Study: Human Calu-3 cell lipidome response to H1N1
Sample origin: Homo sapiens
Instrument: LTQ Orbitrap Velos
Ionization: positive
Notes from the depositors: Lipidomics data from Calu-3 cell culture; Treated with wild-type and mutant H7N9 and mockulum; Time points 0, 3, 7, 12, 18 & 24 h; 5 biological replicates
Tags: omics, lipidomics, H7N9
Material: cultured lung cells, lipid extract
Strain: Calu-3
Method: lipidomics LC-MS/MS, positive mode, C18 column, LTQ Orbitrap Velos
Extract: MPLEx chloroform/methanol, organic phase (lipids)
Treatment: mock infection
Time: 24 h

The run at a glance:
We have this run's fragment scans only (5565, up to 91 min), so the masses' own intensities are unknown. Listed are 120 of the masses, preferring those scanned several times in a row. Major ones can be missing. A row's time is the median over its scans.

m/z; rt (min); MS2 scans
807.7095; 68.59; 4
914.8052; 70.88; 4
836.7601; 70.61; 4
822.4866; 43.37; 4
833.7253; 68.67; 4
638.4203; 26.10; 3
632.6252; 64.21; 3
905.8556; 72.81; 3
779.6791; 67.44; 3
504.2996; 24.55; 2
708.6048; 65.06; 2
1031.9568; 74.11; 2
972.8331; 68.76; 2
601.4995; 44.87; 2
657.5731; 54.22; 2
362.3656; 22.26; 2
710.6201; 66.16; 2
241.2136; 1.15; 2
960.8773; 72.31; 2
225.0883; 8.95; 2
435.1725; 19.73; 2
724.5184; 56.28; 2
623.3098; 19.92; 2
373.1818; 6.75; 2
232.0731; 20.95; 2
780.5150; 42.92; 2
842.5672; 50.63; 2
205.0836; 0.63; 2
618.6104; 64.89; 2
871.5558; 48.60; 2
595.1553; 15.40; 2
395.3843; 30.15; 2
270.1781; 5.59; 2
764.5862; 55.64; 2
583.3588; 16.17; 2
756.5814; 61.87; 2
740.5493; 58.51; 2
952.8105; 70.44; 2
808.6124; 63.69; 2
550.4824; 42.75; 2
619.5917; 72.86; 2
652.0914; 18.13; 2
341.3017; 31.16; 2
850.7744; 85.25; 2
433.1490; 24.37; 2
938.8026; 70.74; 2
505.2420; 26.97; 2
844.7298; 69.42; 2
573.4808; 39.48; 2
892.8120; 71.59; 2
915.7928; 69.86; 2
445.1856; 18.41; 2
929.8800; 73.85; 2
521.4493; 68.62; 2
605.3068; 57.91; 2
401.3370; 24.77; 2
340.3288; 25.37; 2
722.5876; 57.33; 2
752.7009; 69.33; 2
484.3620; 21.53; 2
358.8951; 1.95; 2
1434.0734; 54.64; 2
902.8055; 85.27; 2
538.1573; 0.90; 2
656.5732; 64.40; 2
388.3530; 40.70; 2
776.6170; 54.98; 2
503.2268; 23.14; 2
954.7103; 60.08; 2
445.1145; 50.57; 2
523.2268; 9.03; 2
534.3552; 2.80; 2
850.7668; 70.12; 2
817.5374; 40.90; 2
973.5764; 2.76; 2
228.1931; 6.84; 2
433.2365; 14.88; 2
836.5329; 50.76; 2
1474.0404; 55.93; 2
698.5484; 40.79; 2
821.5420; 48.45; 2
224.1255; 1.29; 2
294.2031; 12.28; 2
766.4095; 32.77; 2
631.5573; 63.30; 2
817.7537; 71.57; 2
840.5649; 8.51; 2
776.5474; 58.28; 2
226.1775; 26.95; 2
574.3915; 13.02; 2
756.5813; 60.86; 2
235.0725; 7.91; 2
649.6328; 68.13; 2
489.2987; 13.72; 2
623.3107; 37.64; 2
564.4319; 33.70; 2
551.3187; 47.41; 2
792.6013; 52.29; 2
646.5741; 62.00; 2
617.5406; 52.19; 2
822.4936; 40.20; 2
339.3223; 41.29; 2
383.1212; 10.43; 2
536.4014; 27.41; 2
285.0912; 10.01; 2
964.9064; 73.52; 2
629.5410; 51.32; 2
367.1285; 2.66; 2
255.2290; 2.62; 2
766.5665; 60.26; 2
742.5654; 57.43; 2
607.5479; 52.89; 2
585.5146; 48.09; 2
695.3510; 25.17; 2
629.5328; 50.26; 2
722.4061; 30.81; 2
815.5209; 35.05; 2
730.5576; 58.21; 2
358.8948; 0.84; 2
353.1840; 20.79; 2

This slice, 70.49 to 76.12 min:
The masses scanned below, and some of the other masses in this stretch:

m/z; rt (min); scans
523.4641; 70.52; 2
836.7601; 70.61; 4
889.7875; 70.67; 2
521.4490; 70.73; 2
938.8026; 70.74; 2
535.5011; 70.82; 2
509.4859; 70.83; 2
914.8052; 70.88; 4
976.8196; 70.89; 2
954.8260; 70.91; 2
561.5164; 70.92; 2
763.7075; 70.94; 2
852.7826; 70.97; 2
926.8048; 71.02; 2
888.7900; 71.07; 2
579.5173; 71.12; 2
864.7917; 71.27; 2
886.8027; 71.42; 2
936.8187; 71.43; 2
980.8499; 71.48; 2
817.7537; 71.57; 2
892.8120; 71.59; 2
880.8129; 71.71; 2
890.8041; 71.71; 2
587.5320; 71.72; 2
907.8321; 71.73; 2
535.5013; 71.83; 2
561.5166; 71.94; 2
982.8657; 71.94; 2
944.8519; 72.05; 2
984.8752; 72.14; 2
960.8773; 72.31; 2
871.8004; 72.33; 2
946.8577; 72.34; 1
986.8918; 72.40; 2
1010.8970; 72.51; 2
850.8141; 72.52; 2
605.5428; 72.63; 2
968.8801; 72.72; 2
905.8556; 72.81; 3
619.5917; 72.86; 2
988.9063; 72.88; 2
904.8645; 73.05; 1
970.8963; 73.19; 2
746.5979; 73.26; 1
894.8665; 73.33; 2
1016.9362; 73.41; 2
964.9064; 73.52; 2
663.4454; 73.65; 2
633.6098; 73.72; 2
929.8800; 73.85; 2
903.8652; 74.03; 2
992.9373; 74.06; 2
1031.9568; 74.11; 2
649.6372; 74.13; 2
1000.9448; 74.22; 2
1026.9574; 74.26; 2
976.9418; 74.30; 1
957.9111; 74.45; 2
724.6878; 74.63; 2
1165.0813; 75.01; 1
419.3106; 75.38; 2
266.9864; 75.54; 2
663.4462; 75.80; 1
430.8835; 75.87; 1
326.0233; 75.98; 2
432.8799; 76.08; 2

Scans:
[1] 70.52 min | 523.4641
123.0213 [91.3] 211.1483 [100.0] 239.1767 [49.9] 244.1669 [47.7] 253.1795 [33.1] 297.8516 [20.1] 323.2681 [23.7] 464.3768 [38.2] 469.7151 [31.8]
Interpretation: Ion formula probably C33H61O4+. What was isolated is the M+2 isotope of that ion.

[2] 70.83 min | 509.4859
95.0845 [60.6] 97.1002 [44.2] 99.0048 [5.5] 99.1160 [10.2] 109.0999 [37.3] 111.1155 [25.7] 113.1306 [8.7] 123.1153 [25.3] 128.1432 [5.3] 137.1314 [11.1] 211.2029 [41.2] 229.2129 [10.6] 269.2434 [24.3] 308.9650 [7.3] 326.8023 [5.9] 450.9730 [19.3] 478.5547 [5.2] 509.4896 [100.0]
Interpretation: Small ions: 128.1432 C8H18N+, 99.1160 C7H15+.

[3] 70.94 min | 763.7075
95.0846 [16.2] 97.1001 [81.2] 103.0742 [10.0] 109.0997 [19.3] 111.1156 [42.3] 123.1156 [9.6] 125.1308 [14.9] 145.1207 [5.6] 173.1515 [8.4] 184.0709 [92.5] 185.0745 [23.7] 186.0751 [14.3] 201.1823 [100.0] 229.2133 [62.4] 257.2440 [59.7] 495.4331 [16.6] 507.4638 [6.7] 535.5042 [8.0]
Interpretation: Unassigned.

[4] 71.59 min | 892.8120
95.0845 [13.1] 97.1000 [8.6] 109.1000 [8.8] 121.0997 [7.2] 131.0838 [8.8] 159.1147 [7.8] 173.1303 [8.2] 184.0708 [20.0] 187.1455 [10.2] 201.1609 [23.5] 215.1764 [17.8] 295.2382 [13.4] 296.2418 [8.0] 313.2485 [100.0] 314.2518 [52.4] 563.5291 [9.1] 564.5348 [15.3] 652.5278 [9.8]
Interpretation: Ion formula probably C59H106NO4+. Another ion of the same compound would help confirm this. Much of the strong signal is not assigned to this ion.

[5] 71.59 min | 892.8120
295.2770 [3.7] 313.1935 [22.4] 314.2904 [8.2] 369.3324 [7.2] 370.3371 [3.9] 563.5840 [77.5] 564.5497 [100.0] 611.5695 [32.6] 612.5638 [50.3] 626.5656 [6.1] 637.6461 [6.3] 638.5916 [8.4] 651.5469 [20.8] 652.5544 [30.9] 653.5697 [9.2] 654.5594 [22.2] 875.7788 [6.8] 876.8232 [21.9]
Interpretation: Ion formula probably C59H106NO4+. Another ion of the same compound would help confirm this.

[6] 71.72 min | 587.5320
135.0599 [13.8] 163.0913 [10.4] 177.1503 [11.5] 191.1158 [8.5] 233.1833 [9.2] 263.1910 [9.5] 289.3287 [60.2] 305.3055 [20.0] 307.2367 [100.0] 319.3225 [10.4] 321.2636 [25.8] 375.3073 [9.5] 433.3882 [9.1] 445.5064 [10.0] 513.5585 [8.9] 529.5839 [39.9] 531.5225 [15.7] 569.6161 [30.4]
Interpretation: Unknown.

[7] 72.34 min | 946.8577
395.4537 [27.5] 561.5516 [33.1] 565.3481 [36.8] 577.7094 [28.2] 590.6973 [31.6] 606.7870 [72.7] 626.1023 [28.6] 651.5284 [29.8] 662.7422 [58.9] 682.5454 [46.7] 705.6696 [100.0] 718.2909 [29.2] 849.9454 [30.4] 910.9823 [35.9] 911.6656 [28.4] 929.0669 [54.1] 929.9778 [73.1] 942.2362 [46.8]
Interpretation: Ion formula probably C63H112NO4+. Another ion of the same compound would help confirm this.

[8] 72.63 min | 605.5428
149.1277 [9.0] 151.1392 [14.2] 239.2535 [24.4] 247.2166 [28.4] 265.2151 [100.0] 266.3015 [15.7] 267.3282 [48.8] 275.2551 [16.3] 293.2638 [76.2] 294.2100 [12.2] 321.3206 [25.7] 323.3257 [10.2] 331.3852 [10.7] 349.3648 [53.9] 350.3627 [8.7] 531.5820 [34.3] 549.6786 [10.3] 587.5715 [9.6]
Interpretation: Small ions: 149.1277 C6H17N2O2+.

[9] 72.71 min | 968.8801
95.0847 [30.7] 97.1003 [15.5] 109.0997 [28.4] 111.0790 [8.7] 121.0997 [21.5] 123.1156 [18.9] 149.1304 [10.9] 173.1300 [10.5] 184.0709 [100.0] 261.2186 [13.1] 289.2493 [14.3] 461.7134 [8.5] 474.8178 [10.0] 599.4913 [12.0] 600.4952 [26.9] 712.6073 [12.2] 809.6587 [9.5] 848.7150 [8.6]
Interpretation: Small ions: 97.1003 C7H13+, 95.0847 C7H11+.

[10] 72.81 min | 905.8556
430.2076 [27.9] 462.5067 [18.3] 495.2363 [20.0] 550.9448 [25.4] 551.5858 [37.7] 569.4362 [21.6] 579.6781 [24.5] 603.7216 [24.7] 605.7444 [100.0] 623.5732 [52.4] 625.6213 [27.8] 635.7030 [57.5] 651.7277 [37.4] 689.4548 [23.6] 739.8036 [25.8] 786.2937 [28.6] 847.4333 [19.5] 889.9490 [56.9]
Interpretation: Ion formula C58H113O6+; adduct and structure open. This scan alone may not settle the call. Much of the strong signal is not assigned to this ion.

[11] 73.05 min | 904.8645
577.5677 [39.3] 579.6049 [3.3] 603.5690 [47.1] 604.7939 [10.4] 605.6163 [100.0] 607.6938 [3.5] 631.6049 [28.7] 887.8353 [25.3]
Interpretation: Ion formula probably C58H114NO5+. Another ion of the same compound would help confirm this.

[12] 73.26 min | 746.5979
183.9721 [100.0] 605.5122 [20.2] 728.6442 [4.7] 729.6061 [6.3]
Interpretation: Candidate ion formulas, none certain: C42H86NO5P2+ 0.16.

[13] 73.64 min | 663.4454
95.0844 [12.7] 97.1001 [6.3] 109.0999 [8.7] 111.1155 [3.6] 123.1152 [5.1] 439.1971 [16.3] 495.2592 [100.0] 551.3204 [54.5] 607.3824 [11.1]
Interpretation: Candidate ion formulas, none certain: C38H63O9+ 0.45. Precursor loses C4H8 to 607.3824.

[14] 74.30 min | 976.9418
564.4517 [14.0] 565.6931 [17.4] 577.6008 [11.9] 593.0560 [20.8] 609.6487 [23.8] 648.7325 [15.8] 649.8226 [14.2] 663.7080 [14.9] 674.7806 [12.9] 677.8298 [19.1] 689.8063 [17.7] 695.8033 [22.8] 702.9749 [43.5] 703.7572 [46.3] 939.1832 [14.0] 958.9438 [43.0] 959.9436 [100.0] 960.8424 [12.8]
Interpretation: A weak lead: Cer 66:6;O2, C66H121NO3, [M+H]+.

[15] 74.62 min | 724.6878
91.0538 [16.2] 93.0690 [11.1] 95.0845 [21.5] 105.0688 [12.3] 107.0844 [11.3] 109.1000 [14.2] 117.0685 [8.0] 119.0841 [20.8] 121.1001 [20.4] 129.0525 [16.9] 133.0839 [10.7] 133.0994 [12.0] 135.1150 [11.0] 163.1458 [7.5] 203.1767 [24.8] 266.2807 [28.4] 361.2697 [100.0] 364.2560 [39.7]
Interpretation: Small ions: 93.0690 C7H9+, 91.0538 C7H7+.

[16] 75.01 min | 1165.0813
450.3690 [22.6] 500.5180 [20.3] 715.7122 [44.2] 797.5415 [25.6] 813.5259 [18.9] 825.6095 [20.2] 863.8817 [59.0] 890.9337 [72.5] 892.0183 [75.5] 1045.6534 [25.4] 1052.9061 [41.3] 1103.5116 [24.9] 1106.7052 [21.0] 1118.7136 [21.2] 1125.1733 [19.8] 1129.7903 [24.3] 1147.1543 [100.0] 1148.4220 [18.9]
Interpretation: Ion formula probably C76H142NO6+.

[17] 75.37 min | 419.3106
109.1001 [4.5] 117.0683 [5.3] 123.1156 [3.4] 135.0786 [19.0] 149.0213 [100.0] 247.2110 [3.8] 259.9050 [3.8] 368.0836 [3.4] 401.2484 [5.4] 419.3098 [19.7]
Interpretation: Ion formula probably C18H35N12+. This scan alone may not settle the call.

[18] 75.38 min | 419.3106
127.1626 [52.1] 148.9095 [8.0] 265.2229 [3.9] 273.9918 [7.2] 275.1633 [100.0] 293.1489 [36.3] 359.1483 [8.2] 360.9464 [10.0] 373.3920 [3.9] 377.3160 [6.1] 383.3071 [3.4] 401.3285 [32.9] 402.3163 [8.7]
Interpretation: Ion formula probably C18H35N12+. This scan alone may not settle the call. Much of the strong signal is not assigned to this ion.

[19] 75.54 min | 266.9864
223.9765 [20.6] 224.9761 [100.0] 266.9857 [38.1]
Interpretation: Reads as inorganic or metal-containing ion.

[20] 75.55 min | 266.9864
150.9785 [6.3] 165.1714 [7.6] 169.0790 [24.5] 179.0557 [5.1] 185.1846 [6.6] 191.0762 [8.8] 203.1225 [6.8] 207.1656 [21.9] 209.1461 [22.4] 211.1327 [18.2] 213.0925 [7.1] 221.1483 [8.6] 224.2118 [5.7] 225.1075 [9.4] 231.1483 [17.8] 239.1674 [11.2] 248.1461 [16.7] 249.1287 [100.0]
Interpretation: Reads as inorganic or metal-containing ion. This scan alone may not settle the call.

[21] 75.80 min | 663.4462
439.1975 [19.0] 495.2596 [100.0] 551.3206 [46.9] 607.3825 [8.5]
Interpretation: Candidate ion formulas, none certain: C38H63O9+ 0.77. If right, neutral C38H62O9, [M+H]+. If C38H63O9+: assigned product ions: 607.3825 C34H55O9+, 551.3206 C30H47O9+, 495.2596 C26H39O9+, 439.1975 C22H31O9+.

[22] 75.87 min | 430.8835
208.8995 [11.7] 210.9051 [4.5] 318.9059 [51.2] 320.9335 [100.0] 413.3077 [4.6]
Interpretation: Reads as inorganic or metal-containing ion.

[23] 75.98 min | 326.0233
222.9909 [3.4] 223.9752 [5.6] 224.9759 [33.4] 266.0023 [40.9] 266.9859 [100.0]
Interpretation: Reads as inorganic or metal-containing ion.

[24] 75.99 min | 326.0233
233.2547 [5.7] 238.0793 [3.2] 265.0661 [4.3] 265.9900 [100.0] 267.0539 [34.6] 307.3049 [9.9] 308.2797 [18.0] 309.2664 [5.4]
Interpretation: Reads as inorganic or metal-containing ion. This scan alone may not settle the call.

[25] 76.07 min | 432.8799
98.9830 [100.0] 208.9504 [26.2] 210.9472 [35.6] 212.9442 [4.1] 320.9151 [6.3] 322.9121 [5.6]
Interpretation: Reads as inorganic or metal-containing ion.

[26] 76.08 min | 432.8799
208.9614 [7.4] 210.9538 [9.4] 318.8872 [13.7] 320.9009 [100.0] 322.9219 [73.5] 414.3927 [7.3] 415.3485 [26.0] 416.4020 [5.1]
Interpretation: Reads as inorganic or metal-containing ion.

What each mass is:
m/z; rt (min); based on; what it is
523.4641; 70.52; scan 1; perhaps an isotope peak of C33H61O4+
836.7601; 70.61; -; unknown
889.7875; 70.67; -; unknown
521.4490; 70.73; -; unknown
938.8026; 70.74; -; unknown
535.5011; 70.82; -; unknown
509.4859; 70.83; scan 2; unknown
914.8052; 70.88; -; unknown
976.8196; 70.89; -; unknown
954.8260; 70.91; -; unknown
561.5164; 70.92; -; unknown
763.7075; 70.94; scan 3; unknown
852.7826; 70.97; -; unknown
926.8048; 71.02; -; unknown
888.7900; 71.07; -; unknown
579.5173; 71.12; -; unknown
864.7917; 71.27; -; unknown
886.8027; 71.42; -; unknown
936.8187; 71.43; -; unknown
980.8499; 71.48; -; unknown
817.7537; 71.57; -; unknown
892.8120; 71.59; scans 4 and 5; tentatively C59H106NO4+ (the spectrum may be mixed)
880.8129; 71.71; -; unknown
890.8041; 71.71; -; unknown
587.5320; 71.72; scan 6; unknown
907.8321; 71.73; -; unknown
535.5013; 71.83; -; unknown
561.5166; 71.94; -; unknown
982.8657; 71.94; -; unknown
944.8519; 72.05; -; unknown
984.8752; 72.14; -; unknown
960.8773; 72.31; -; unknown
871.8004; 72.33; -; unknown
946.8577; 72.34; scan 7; tentatively C63H112NO4+
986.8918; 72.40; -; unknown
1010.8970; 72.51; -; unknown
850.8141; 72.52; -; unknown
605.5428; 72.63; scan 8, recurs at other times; unknown (perhaps background, or a peak's tail)
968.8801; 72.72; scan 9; unknown
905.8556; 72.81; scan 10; probably C58H113O6+ (the spectrum may be mixed)
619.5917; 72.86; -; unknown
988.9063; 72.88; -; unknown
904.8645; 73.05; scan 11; tentatively C58H114NO5+
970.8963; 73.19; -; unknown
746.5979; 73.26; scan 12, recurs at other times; unknown (perhaps background, or a peak's tail)
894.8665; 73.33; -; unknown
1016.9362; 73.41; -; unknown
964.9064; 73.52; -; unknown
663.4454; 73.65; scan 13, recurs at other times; unknown (perhaps background, or a peak's tail)
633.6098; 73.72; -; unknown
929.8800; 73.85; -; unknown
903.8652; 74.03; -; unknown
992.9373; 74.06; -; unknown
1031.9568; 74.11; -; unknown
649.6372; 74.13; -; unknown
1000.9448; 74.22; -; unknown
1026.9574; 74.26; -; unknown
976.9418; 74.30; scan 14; tentatively Cer 66:6;O2, C66H121NO3 [M+H]+
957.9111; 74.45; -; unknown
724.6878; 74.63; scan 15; unknown
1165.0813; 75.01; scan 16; tentatively C76H142NO6+
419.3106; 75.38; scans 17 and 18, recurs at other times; tentatively C18H35N12+ (perhaps background, or a peak's tail)
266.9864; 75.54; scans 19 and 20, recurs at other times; probably an inorganic or metal-containing ion (perhaps background, or a peak's tail)
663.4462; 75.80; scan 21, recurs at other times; unknown (perhaps background, or a peak's tail)
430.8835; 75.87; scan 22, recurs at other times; probably an inorganic or metal-containing ion (perhaps background, or a peak's tail)
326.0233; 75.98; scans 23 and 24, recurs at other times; probably an inorganic or metal-containing ion (perhaps background, or a peak's tail)
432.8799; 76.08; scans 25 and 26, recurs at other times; probably an inorganic or metal-containing ion (perhaps background, or a peak's tail)